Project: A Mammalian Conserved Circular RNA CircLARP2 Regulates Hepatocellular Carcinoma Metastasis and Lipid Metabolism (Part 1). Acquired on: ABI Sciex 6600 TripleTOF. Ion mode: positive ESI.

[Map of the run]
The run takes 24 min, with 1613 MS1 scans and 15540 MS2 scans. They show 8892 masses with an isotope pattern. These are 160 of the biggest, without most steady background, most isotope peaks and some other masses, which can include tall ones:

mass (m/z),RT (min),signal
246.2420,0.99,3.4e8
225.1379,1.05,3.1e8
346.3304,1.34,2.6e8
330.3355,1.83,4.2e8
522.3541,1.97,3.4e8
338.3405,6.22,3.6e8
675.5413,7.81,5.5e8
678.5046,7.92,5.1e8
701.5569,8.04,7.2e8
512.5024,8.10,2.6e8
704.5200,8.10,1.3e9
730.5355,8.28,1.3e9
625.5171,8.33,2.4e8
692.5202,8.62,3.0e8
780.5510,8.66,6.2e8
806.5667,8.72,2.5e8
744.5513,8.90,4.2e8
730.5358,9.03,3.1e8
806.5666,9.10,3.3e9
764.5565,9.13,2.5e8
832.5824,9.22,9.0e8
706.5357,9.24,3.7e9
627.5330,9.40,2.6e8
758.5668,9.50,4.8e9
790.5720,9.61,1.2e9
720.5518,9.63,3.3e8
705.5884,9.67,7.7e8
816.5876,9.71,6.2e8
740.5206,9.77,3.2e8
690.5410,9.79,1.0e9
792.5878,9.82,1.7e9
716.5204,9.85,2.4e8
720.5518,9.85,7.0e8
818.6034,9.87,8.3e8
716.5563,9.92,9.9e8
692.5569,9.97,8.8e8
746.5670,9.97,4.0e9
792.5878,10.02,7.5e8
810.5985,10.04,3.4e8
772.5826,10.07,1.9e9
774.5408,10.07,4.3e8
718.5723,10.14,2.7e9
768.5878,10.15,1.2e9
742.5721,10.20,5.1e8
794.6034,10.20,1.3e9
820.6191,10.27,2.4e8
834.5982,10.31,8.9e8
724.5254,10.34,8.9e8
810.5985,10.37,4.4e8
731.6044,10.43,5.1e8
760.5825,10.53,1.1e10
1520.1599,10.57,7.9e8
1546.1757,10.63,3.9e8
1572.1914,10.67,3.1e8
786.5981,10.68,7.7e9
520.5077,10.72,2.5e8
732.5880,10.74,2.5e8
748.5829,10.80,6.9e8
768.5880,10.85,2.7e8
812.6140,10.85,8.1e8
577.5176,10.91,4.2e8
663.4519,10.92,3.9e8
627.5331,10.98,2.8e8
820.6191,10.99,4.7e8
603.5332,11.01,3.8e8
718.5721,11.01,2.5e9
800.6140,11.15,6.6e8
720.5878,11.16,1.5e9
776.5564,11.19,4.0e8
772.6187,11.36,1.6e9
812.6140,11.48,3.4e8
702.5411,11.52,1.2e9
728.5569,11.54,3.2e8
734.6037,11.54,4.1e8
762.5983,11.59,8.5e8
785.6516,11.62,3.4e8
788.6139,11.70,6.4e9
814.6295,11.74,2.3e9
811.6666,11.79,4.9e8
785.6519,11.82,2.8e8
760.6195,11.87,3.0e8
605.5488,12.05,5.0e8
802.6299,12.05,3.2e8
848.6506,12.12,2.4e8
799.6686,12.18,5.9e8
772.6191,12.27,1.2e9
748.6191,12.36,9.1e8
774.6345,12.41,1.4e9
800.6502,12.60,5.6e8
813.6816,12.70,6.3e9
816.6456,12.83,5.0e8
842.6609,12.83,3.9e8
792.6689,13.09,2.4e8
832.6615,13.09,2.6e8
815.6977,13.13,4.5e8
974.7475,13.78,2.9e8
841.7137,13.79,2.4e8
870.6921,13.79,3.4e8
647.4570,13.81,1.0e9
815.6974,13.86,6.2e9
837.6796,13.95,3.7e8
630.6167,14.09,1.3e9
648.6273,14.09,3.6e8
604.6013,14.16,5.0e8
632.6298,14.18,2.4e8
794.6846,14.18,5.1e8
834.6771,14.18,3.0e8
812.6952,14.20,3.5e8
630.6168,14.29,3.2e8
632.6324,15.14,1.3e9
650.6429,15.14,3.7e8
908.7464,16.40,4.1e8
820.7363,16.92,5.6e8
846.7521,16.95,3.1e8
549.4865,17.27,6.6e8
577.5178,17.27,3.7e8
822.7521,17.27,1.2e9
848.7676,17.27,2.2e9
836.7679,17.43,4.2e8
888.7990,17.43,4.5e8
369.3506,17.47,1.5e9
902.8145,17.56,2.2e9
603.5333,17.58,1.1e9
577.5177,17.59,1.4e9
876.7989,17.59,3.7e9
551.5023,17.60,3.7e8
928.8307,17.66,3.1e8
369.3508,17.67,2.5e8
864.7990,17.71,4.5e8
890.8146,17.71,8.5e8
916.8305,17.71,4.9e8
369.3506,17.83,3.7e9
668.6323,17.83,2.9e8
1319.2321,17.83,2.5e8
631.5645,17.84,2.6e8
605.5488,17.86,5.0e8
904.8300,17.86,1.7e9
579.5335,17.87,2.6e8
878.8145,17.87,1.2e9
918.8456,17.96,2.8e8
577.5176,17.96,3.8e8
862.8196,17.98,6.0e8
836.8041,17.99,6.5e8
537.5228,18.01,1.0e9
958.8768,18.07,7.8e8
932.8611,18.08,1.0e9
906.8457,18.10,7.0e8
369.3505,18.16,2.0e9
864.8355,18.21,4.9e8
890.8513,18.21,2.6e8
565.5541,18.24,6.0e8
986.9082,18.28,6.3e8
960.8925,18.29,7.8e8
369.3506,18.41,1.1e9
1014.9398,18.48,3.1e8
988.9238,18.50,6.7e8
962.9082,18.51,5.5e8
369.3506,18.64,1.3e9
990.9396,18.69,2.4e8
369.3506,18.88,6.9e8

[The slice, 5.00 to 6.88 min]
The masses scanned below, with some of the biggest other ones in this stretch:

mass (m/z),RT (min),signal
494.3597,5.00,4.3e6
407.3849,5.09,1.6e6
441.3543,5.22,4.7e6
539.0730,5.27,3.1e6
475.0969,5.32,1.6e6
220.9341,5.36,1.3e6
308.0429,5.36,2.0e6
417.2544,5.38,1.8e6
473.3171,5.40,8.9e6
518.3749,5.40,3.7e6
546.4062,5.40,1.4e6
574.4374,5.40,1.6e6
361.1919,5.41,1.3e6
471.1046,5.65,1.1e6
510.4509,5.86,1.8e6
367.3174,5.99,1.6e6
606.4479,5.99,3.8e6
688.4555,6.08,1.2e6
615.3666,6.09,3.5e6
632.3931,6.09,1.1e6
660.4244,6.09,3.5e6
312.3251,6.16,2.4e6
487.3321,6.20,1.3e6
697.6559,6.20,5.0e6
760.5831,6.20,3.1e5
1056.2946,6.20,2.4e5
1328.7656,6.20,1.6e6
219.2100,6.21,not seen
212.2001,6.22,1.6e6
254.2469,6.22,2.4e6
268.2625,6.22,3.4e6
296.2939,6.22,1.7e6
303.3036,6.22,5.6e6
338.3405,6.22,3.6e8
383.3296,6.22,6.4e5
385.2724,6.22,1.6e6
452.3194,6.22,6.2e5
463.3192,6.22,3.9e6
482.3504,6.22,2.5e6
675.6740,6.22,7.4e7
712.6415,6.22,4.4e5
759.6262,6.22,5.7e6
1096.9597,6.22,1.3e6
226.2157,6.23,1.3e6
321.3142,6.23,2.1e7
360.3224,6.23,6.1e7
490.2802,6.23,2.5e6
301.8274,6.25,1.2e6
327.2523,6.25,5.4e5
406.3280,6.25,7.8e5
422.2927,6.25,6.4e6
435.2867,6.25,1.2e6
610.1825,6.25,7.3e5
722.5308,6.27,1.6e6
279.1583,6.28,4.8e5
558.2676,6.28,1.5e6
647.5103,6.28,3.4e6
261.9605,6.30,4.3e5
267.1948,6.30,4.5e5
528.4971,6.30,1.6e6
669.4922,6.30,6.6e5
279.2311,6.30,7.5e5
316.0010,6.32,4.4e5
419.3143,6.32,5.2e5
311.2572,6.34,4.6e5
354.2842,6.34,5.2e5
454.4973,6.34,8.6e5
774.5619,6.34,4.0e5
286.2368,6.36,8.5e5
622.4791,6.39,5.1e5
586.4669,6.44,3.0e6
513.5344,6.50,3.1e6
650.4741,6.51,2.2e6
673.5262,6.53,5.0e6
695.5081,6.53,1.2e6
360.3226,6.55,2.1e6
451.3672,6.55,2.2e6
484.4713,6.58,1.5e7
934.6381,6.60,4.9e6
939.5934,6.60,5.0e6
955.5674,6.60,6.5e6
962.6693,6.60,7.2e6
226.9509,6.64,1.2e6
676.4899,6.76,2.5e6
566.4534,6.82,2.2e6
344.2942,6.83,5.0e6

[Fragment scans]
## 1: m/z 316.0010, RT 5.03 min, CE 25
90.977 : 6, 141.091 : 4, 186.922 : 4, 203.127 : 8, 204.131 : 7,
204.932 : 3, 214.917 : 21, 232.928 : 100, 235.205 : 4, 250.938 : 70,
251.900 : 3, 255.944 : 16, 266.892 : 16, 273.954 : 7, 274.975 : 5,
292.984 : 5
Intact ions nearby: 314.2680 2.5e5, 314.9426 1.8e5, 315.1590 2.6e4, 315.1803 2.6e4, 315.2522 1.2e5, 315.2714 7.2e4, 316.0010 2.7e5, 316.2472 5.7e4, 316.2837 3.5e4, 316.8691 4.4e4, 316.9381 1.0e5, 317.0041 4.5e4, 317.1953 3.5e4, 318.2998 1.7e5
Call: Likely inorganic or metal-containing ion. (p = 0.80)

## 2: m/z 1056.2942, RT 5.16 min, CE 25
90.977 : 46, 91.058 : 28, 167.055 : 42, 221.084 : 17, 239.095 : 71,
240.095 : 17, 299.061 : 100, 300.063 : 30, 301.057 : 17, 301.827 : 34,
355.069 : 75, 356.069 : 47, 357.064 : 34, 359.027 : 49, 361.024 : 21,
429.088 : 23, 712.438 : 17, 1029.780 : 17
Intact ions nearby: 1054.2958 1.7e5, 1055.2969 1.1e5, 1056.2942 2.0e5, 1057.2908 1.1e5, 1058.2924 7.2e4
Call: Likely siloxane background ion. (p = 0.95)

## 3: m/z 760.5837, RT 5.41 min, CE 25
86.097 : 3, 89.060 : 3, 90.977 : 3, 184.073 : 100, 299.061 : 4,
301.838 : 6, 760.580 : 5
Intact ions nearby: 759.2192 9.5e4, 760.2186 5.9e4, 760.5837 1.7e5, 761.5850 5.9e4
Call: [M+H]+ of PC 34:1, C42H82NO8P (rule-based lipid annotation). Sum composition; the individual chains are not resolved.
Annotated peaks: 184.073 C5H15NO4P+ | 760.580 C42H83NO8P+ (precursor)

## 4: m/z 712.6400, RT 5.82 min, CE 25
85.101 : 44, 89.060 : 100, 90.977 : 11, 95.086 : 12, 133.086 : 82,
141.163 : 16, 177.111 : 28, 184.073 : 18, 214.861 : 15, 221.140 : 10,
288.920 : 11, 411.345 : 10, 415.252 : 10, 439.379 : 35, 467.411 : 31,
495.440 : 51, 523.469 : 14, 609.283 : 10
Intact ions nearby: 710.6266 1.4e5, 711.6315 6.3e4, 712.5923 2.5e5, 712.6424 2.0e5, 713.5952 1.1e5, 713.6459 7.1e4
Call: Best ion formula, uncertain: C43H86NO6+.
Annotated peaks: 85.101 C6H13+ | 95.086 C7H11+ | 141.163 C10H21+ | 439.379 C27H51O4+ | 495.440 C31H59O4+

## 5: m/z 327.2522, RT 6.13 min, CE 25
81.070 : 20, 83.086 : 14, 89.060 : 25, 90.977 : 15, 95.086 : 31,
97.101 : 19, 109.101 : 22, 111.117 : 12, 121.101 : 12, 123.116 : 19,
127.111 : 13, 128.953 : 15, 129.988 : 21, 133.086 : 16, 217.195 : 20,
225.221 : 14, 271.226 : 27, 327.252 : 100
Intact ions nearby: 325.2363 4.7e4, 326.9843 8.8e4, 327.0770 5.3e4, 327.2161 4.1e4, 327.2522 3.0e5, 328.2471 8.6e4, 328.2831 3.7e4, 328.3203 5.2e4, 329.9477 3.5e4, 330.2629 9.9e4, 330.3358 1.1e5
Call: Ion formula C19H35O4+; adduct and structure open. (p = 0.97).
Annotated peaks: 81.070 C6H9+ | 83.086 C6H11+ | 95.086 C7H11+ | 97.101 C7H13+ | 109.101 C8H13+ | 111.117 C8H15+ | 121.101 C9H13+ | 123.116 C9H15+ | 127.111 C8H15O+ | 217.195 C16H25+ | 225.221 C15H29O+ | 327.252 C19H35O4+ (precursor)

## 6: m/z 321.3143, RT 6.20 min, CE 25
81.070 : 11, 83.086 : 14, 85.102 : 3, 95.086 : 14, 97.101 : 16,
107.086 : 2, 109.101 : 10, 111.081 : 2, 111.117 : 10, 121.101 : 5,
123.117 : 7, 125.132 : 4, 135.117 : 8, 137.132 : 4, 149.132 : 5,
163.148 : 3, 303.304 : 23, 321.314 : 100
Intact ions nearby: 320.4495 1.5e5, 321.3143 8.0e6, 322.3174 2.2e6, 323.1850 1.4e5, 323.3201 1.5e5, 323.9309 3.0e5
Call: Ion formula C22H41O+; adduct and structure open. (p = 1.00). Likely class: Fatty Acyls. Possibly formed in the source.
Annotated peaks: 81.070 C6H9+ | 83.086 C6H11+ | 85.102 C6H13+ | 95.086 C7H11+ | 97.101 C7H13+ | 107.086 C8H11+ | 109.101 C8H13+ | 111.081 C7H11O+ | 111.117 C8H15+ | 121.101 C9H13+ | 123.117 C9H15+ | 125.132 C9H17+ | 135.117 C10H15+ | 137.132 C10H17+ | 149.132 C11H17+ | 163.148 C12H19+ | 303.304 C22H39+ loss of H2O | 321.314 C22H41O+ (precursor)

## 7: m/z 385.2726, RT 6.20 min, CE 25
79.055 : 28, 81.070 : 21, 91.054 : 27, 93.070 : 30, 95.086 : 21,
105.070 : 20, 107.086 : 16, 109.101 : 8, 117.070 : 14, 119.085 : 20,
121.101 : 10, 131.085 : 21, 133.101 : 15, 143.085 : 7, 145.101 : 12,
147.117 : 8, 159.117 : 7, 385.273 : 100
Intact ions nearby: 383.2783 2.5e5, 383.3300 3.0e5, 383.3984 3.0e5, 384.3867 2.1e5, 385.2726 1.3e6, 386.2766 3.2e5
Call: Ion formula C25H37O3+; adduct and structure open. (p = 1.00).
Annotated peaks: 79.055 C6H7+ | 81.070 C6H9+ | 91.054 C7H7+ | 93.070 C7H9+ | 95.086 C7H11+ | 105.070 C8H9+ | 107.086 C8H11+ | 109.101 C8H13+ | 117.070 C9H9+ | 119.085 C9H11+ | 121.101 C9H13+ | 131.085 C10H11+ | 133.101 C10H13+ | 143.085 C11H11+ | 145.101 C11H13+ | 147.117 C11H15+ | 159.117 C12H15+ | 385.273 C25H37O3+ (precursor)

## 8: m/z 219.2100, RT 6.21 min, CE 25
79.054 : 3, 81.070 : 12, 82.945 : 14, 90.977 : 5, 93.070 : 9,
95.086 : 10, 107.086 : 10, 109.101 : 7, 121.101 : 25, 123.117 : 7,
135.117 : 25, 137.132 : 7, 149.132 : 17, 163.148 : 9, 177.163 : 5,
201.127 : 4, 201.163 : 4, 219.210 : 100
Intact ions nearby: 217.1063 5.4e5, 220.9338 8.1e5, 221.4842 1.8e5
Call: Ion formula C16H27+; adduct and structure open. Possibly formed in the source. (p = 1.00).
Annotated peaks: 79.054 C6H7+ | 81.070 C6H9+ | 93.070 C7H9+ | 95.086 C7H11+ | 107.086 C8H11+ | 109.101 C8H13+ | 121.101 C9H13+ loss of C7H14 | 123.117 C9H15+ loss of C7H12 | 135.117 C10H15+ loss of C6H12 | 137.132 C10H17+ loss of C6H10 | 149.132 C11H17+ loss of C5H10 | 163.148 C12H19+ loss of C4H8 | 177.163 C13H21+ loss of C3H6 | 219.210 C16H27+ (precursor)

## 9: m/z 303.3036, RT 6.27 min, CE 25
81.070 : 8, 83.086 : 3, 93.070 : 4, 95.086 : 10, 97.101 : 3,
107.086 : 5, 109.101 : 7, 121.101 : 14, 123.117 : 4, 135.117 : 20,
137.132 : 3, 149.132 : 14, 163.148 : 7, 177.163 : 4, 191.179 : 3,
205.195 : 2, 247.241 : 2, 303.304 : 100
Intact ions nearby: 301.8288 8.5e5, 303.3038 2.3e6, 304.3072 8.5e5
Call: Appears at about the same time as scan 6, and the two masses fit one molecule, C22H40O, as [M+H]+ there and [M+H-H2O]+ here. So this ion is probably C22H39+.
Annotated peaks: 81.070 C6H9+ | 83.086 C6H11+ | 93.070 C7H9+ | 95.086 C7H11+ | 97.101 C7H13+ | 107.086 C8H11+ | 109.101 C8H13+ | 121.101 C9H13+ | 123.117 C9H15+ | 135.117 C10H15+ | 137.132 C10H17+ | 149.132 C11H17+ | 163.148 C12H19+ | 177.163 C13H21+ | 191.179 C14H23+ | 205.195 C15H25+ loss of C7H14 | 247.241 C18H31+ loss of C4H8 | 303.304 C22H39+ (precursor)

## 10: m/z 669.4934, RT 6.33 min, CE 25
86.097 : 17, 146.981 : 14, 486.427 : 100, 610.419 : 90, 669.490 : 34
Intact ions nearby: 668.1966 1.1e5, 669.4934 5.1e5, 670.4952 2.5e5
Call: A weak lead: SM 30:1;O2, C35H71N2O6P, [M+Na]+. (p = 0.54).
Annotated peaks: 86.097 C5H12N+ | 146.981 C2H5NaO4P+ | 486.427 C30H57NNaO2+ | 610.419 C32H62NNaO6P+ loss of C3H9N | 669.490 C35H71N2NaO6P+ (precursor)

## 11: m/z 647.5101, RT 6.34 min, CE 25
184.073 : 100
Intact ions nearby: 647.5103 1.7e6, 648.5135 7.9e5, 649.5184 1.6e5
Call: Appears at about the same time as scan 10, and together they fit one molecule, C35H71N2O6P, as [M+Na]+ there and [M+H]+ here. So this ion is probably C35H72N2O6P+.
Annotated peaks: 184.073 C5H15NO4P+

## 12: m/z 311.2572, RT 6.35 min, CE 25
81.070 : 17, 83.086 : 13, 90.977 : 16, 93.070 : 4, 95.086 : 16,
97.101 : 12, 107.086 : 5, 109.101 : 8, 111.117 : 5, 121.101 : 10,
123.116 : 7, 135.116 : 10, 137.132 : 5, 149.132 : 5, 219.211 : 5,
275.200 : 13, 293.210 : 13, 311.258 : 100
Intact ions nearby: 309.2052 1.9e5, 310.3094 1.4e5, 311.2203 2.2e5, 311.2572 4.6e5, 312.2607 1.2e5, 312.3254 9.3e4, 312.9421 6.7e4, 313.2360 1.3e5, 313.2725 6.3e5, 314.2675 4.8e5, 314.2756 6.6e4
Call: Ion formula C19H35O3+; adduct and structure open. (p = 1.00). Likely class: Glycerolipids. Possibly formed in the source.
Annotated peaks: 81.070 C6H9+ | 83.086 C6H11+ | 93.070 C7H9+ | 95.086 C7H11+ | 97.101 C7H13+ | 107.086 C8H11+ | 109.101 C8H13+ | 111.117 C8H15+ | 121.101 C9H13+ | 123.116 C9H15+ | 135.116 C10H15+ | 137.132 C10H17+ | 149.132 C11H17+ | 219.211 C16H27+ loss of C3H8O3 | 311.258 C19H35O3+ (precursor)

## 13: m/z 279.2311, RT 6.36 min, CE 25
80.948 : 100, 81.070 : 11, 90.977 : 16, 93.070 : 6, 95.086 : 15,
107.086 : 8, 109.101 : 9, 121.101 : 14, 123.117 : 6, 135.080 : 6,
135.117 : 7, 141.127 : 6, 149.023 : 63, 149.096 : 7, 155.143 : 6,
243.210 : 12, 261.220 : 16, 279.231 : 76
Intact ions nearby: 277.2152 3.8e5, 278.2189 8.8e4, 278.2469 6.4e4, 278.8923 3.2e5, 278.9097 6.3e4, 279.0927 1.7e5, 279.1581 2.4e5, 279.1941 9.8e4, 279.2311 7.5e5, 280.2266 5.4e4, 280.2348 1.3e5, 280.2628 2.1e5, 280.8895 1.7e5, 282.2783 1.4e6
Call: Ion formula C18H31O2+; adduct and structure open. The spectrum may be mixed.

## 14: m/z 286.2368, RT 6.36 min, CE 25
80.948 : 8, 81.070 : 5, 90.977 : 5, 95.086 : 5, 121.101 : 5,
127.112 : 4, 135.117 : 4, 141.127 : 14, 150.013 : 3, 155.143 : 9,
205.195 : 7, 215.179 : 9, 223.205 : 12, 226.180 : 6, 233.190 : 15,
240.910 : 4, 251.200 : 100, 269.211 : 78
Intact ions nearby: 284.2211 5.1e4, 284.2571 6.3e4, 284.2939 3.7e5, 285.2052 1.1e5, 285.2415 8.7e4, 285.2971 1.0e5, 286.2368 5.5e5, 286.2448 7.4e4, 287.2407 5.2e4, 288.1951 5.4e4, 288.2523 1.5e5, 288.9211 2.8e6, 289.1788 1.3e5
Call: C16H32NO3+; most likely C16H28O3 as [M+NH4]+. No structure assigned. (p = 0.85).
Annotated peaks: 81.070 C6H9+ | 95.086 C7H11+ | 121.101 C9H13+ | 141.127 C9H17O+ | 155.143 C10H19O+ | 205.195 C15H25+ | 215.179 C16H23+ | 223.205 C15H27O+ loss of CH5NO2 | 226.180 C13H24NO2+ loss of C3H8O | 233.190 C16H25O+ loss of 2 H2O + NH3 | 251.200 C16H27O2+ loss of H2O + NH3 | 269.211 C16H29O3+ loss of NH3

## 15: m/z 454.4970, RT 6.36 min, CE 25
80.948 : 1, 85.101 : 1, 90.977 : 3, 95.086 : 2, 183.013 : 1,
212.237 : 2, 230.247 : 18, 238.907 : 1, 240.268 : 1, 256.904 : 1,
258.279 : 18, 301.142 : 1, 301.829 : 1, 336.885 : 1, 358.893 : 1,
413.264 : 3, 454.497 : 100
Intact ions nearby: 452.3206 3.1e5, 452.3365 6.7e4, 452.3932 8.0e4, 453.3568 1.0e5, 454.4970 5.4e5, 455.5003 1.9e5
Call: Ion formula C30H64NO+; adduct and structure open. (p = 0.99).
Annotated peaks: 95.086 C7H11+ | 212.237 C14H30N+ | 230.247 C14H32NO+ | 240.268 C16H34N+ | 258.279 C16H36NO+ | 454.497 C30H64NO+ (precursor)
Chance of each structure for C30H63NO [M+H]+: 0.34 N-tetradecylhexadecan-1-amine oxide, CCCCCCCCCCCCCCCC[NH+]([O-])CCCCCCCCCCCCCC | 0.66 other

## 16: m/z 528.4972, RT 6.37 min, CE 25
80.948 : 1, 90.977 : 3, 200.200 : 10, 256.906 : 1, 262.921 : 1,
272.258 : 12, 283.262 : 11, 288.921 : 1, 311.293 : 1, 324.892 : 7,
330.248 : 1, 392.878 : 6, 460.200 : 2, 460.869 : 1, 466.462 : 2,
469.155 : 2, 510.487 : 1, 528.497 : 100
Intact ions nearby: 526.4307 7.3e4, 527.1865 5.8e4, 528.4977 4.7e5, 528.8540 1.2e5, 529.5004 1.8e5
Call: Formula candidates: C32H66NO4+ 0.91. If right, neutral C32H65NO4, [M+H]+. Assuming C32H66NO4+: peaks explained: 510.487 C32H64NO3+, 466.462 C30H60NO2+, 283.262 C18H35O2+, 272.258 C16H34NO2+, 200.200 C12H26NO+. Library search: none.

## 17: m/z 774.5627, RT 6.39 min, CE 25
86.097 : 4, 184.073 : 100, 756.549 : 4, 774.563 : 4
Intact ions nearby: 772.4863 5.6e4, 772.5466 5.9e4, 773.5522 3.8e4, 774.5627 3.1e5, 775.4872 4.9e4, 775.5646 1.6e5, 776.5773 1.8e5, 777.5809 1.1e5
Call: C42H81NO9P+; most likely C42H80NO9P as [M+H]+. No structure assigned. (p = 0.85). Likely class: Glycerophospholipids.
Annotated peaks: 184.073 C5H15NO4P+ | 774.563 C42H81NO9P+ (precursor)

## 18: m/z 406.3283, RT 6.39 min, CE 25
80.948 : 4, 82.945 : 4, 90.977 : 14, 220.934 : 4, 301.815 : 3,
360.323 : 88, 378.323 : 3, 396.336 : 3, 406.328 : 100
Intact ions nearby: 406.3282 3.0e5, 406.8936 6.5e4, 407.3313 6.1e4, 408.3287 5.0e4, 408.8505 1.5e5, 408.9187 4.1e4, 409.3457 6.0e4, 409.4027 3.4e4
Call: Ion formula C23H45NNaO3+; adduct and structure open. Another ion of the same compound would help confirm this.

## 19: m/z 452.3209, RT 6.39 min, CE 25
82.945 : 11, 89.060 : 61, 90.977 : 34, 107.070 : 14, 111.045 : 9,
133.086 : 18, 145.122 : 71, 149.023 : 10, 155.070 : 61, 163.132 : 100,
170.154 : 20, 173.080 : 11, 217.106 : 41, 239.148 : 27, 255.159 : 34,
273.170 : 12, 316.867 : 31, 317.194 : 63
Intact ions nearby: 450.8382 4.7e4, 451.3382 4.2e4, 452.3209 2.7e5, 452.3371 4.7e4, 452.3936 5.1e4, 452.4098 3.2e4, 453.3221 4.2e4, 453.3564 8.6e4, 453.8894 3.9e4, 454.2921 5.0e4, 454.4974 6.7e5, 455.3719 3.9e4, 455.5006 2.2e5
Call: Ion formula C22H46NO8+; adduct and structure open. (p = 0.97).
Annotated peaks: 89.060 C4H9O2+ | 107.070 C4H11O3+ | 111.045 C6H7O2+ | 133.086 C6H13O3+ | 145.122 C8H17O2+ | 149.023 C8H5O3+ | 155.070 C8H11O3+ | 163.132 C8H19O3+ | 170.154 C10H20NO+ | 173.080 C8H13O4+ | 217.106 C10H17O5+ | 239.148 C10H23O6+

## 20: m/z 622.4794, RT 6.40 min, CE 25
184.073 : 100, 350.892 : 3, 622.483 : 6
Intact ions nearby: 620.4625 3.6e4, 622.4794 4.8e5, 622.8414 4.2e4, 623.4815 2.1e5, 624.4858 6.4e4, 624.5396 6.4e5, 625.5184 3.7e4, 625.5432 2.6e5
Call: Lipid PC O-25:0 (C33H68NO7P, [M+H]+); chains and positions are not fixed. (p = 0.97).
Annotated peaks: 184.073 C5H15NO4P+ | 622.483 C33H69NO7P+ (precursor)

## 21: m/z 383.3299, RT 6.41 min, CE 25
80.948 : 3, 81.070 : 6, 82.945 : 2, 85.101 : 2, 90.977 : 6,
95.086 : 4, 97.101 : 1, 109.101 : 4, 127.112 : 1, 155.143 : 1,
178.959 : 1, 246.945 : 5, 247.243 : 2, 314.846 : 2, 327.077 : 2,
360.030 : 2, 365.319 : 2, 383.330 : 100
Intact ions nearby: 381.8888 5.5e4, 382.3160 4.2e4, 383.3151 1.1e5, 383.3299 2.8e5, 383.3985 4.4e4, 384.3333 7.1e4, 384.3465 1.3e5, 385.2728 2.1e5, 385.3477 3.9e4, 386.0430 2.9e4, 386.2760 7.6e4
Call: Best ion formula, uncertain: C27H43O+. This scan alone may not settle the call.

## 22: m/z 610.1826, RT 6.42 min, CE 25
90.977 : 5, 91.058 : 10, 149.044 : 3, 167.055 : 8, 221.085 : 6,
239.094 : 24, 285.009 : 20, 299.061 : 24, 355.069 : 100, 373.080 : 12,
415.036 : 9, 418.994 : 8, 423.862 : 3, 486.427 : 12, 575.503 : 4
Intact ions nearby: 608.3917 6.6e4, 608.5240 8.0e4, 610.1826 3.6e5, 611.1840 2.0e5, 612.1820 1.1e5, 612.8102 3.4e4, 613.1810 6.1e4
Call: Likely siloxane background ion. (p = 0.95)

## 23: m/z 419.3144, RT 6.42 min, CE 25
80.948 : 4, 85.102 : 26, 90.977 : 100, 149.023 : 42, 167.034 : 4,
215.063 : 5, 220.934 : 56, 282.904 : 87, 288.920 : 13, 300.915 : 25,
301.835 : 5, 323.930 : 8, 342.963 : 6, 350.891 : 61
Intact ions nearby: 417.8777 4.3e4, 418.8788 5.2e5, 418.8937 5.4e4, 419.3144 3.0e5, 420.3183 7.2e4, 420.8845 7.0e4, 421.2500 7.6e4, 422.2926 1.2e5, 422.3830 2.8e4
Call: Ion formula C26H43O4+; adduct and structure open. Some main peaks are unassigned, so the spectrum may be mixed. The spectrum may be mixed.

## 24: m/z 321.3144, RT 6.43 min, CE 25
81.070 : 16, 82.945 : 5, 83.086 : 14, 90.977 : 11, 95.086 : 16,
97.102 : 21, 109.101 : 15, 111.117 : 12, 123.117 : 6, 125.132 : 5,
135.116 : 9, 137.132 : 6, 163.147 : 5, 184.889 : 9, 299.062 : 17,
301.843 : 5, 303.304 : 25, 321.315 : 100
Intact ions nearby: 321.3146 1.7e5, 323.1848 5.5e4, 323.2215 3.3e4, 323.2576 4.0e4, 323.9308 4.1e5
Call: Ion formula C22H41O+; adduct and structure open. (p = 0.97).
Annotated peaks: 81.070 C6H9+ | 83.086 C6H11+ | 95.086 C7H11+ | 97.102 C7H13+ | 109.101 C8H13+ | 111.117 C8H15+ | 123.117 C9H15+ | 125.132 C9H17+ | 135.116 C10H15+ | 137.132 C10H17+ | 163.147 C12H19+ | 303.304 C22H39+ loss of H2O | 321.315 C22H41O+ (precursor)

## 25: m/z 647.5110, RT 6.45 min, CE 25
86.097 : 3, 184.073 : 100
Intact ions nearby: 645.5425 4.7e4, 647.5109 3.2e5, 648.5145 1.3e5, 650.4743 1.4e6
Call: Appears at about the same time as scan 10, and the two masses fit one molecule, C35H71N2O6P, as [M+Na]+ there and [M+H]+ here. [M+H]+ of SM 30:1;O2, C35H71N2O6P (rule-based lipid annotation). Only the total of carbons and double bonds is known.
Annotated peaks: 184.073 C5H15NO4P+

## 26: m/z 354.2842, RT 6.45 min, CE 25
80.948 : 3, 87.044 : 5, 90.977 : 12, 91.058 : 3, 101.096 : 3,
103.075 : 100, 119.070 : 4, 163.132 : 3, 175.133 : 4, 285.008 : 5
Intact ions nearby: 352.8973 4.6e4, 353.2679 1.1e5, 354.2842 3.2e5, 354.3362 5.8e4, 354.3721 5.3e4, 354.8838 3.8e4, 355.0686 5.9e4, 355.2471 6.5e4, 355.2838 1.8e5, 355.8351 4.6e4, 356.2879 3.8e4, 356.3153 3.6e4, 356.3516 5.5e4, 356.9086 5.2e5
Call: Best ion formula, uncertain: C17H40NO6+. (p = 0.67).
Annotated peaks: 87.044 C4H7O2+ | 103.075 C5H11O2+ | 119.070 C5H11O3+ | 175.133 C9H19O3+
Chance of each structure for C17H36O6 [M+NH4]+: 0.33 CCCCOCCOCCOCOCCOCCOCCCC | 0.67 other

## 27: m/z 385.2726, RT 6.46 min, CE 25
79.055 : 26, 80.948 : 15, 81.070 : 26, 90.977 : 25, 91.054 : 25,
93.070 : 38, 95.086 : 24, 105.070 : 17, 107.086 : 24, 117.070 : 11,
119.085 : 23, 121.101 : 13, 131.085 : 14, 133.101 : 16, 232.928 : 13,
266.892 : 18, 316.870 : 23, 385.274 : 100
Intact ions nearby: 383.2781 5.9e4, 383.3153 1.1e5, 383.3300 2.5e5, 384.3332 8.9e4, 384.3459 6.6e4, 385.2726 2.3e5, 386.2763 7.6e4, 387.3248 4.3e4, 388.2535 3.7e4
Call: Ion formula C25H37O3+; adduct and structure open. (p = 1.00).
Annotated peaks: 79.055 C6H7+ | 81.070 C6H9+ | 91.054 C7H7+ | 93.070 C7H9+ | 95.086 C7H11+ | 105.070 C8H9+ | 107.086 C8H11+ | 117.070 C9H9+ | 119.085 C9H11+ | 121.101 C9H13+ | 131.085 C10H11+ | 133.101 C10H13+ | 385.274 C25H37O3+ (precursor)

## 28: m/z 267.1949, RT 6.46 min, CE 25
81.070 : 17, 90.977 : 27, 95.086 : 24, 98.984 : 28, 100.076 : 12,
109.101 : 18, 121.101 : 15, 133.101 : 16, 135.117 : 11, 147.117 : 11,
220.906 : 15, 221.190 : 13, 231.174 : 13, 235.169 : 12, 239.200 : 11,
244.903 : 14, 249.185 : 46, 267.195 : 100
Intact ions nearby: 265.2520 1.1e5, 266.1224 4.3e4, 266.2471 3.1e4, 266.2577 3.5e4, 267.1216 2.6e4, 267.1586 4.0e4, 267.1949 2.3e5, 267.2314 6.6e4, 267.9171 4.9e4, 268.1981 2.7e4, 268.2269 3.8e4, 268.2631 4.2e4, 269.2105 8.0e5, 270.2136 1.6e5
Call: Ion formula C16H27O3+; adduct and structure open. (p = 0.94).
Annotated peaks: 81.070 C6H9+ | 95.086 C7H11+ | 109.101 C8H13+ | 121.101 C9H13+ | 133.101 C10H13+ | 135.117 C10H15+ | 147.117 C11H15+ | 221.190 C15H25O+ loss of CH2O2 | 231.174 C16H23O+ loss of 2 H2O | 235.169 C15H23O2+ loss of CH4O | 239.200 C15H27O2+ loss of CO | 249.185 C16H25O2+ loss of H2O | 267.195 C16H27O3+ (precursor)

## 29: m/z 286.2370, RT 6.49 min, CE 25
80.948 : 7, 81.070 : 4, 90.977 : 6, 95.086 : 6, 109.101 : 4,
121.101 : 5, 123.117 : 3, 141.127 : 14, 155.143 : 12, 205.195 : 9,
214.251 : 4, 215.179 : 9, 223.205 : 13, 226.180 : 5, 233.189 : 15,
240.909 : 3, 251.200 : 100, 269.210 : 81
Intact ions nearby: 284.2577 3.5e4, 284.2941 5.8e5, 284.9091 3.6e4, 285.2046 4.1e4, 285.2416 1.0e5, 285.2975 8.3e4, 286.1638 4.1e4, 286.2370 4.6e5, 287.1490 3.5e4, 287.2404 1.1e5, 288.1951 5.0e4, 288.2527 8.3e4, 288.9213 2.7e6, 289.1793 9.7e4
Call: C16H32NO3+; most likely C16H28O3 as [M+NH4]+. No structure assigned. (p = 0.85).
Annotated peaks: 81.070 C6H9+ | 95.086 C7H11+ | 121.101 C9H13+ | 141.127 C9H17O+ | 155.143 C10H19O+ | 205.195 C15H25+ | 215.179 C16H23+ | 223.205 C15H27O+ loss of CH5NO2 | 226.180 C13H24NO2+ loss of C3H8O | 233.189 C16H25O+ loss of 2 H2O + NH3 | 251.200 C16H27O2+ loss of H2O + NH3 | 269.210 C16H29O3+ loss of NH3

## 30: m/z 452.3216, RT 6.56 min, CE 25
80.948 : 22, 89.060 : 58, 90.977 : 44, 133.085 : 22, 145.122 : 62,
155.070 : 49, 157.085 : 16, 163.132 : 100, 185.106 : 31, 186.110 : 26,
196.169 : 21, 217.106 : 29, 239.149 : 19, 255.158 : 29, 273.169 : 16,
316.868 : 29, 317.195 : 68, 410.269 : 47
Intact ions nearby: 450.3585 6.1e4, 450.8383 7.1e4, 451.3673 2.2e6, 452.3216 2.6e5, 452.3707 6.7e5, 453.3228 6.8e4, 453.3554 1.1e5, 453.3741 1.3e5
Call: Ion formula C22H46NO8+; adduct and structure open. (p = 0.97).
Annotated peaks: 89.060 C4H9O2+ | 133.085 C6H13O3+ | 145.122 C8H17O2+ | 155.070 C8H11O3+ | 157.085 C8H13O3+ | 163.132 C8H19O3+ | 196.169 C12H22NO+ | 217.106 C10H17O5+ | 239.149 C10H23O6+

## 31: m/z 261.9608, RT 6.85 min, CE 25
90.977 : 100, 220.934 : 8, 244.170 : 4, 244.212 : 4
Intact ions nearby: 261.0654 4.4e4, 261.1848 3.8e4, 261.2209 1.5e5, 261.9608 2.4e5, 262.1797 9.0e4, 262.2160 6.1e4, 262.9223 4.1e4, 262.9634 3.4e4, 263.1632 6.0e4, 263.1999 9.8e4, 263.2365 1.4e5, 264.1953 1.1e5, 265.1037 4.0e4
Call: Likely inorganic or metal-containing ion. (p = 0.80)

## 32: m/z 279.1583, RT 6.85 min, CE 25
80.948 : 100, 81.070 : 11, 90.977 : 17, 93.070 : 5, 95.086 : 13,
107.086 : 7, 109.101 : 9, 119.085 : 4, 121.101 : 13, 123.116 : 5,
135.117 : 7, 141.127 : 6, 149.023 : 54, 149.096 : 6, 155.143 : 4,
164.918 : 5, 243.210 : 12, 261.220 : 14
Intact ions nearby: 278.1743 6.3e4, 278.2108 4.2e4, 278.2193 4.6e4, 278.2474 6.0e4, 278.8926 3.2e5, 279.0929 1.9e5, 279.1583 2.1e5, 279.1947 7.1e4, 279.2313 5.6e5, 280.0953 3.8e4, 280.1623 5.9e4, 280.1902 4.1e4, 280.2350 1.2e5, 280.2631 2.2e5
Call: Best ion formula, uncertain: C16H23O4+. The spectrum may be mixed.

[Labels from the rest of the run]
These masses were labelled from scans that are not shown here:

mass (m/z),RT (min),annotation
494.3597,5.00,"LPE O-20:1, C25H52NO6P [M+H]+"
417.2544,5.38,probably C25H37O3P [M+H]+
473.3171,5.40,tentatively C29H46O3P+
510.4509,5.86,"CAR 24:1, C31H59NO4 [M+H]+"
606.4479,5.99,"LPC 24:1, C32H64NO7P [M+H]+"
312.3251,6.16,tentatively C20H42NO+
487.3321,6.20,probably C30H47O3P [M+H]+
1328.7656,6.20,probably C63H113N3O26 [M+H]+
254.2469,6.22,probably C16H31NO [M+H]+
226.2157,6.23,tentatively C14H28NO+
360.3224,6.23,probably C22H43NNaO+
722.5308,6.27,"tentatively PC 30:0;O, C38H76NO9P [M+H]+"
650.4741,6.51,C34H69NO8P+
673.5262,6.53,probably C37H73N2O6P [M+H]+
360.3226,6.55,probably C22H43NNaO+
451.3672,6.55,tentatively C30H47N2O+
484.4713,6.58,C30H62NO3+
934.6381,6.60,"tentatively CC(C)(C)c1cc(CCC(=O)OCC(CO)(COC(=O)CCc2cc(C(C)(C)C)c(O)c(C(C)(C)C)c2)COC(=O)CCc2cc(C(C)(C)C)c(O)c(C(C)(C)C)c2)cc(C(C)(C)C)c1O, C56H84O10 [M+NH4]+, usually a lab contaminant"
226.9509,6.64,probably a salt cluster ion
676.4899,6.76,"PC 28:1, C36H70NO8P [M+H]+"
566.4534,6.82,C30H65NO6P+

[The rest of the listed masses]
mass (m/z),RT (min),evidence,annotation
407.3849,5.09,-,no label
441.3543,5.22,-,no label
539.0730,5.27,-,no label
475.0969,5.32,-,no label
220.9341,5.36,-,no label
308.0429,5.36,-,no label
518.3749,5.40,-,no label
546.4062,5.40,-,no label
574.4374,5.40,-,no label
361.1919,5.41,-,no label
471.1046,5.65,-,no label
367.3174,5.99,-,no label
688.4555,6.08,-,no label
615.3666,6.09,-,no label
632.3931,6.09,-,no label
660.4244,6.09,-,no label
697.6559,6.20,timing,probably [2M+Na]+ of the molecule that gives 360.3224 (C22H43NO)
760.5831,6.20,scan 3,"PC 34:1, C42H82NO8P [M+H]+"
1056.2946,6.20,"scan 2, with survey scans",probably an isotope peak of 1055.2955
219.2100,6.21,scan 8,"C16H27+ (not in the survey scan, so doubtful)"
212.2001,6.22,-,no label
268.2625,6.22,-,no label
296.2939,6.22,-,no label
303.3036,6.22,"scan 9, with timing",probably [M+H-H2O]+ of the molecule that gives 321.3142 (C22H40O)
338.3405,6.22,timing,probably [M+NH4]+ of the molecule that gives 321.3142 (C22H40O)
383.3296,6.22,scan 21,tentatively C27H43O+
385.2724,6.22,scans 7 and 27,C25H37O3+
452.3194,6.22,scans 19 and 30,C22H46NO8+
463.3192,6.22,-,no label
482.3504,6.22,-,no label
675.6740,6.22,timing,probably [2M+H]+ of the molecule that gives 360.3224 (C22H43NO)
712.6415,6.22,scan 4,tentatively C43H86NO6+
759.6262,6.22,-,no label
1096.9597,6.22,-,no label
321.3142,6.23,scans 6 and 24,"C22H41O+, which with 338.3405 and 303.3036 fits [M+H]+ of C22H40O"
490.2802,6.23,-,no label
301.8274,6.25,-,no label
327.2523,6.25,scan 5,C19H35O4+
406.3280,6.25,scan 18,probably C23H45NNaO3+
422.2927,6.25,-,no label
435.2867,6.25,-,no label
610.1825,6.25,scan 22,probably a siloxane background ion
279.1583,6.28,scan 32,tentatively C16H23O4+ (the spectrum may be mixed)
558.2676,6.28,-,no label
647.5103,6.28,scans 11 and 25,"SM 30:1;O2, C35H71N2O6P [M+H]+"
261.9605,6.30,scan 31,probably an inorganic or metal-containing ion
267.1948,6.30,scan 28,C16H27O3+
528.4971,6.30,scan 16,no label
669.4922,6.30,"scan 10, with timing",probably [M+Na]+ of the molecule that gives 647.5103 (SM 30:1;O2)
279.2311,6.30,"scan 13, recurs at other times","probably C18H31O2+ (the spectrum may be mixed) (perhaps background, or a peak's tail)"
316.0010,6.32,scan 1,probably an inorganic or metal-containing ion
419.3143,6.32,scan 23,probably C26H43O4+ (the spectrum may be mixed)
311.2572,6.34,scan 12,C19H35O3+
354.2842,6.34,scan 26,tentatively C17H40NO6+
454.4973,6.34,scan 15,C30H64NO+
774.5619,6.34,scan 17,probably C42H80NO9P [M+H]+
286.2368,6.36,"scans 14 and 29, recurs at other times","probably C16H28O3 [M+NH4]+ (perhaps background, or a peak's tail)"
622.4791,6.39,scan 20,"PC O-25:0, C33H68NO7P [M+H]+"
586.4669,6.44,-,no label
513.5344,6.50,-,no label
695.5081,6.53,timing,probably [M+Na]+ of the molecule that gives 673.5262 (C37H73N2O6P)
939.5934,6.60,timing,"probably [M+Na]+ of the molecule that gives 934.6381 (C56H84O10), usually a lab contaminant"
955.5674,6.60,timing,"probably [M+K]+ of the molecule that gives 934.6381 (C56H84O10), usually a lab contaminant"
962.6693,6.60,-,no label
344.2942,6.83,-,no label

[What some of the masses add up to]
- At 6.23 min, 3 masses probably come from one molecule, C22H40O: 321.3142 [M+H]+, 338.3405 [M+NH4]+ and 303.3036 [M+H-H2O]+.
- At 6.23 min, 3 masses probably come from one molecule, C22H43NO: 360.3224 [M+Na]+, 675.6740 [2M+H]+ and 697.6559 [2M+Na]+.
- At 6.28 min, 2 masses probably come from one molecule, SM 30:1;O2 (C35H71N2O6P): 647.5103 [M+H]+ and 669.4922 [M+Na]+.
- At 6.53 min, 2 masses probably come from one molecule, C37H73N2O6P: 673.5262 [M+H]+ and 695.5081 [M+Na]+.
- At 6.60 min, 3 masses probably come from one molecule, tentatively CC(C)(C)c1cc(CCC(=O)OCC(CO)(COC(=O)CCc2cc(C(C)(C)C)c(O)c(C(C)(C)C)c2)COC(=O)CCc2cc(C(C)(C)C)c(O)c(C(C)(C)C)c2)cc(C(C)(C)C)c1O (C56H84O10), usually a lab contaminant: 934.6381 [M+NH4]+, 939.5934 [M+Na]+ and 955.5674 [M+K]+.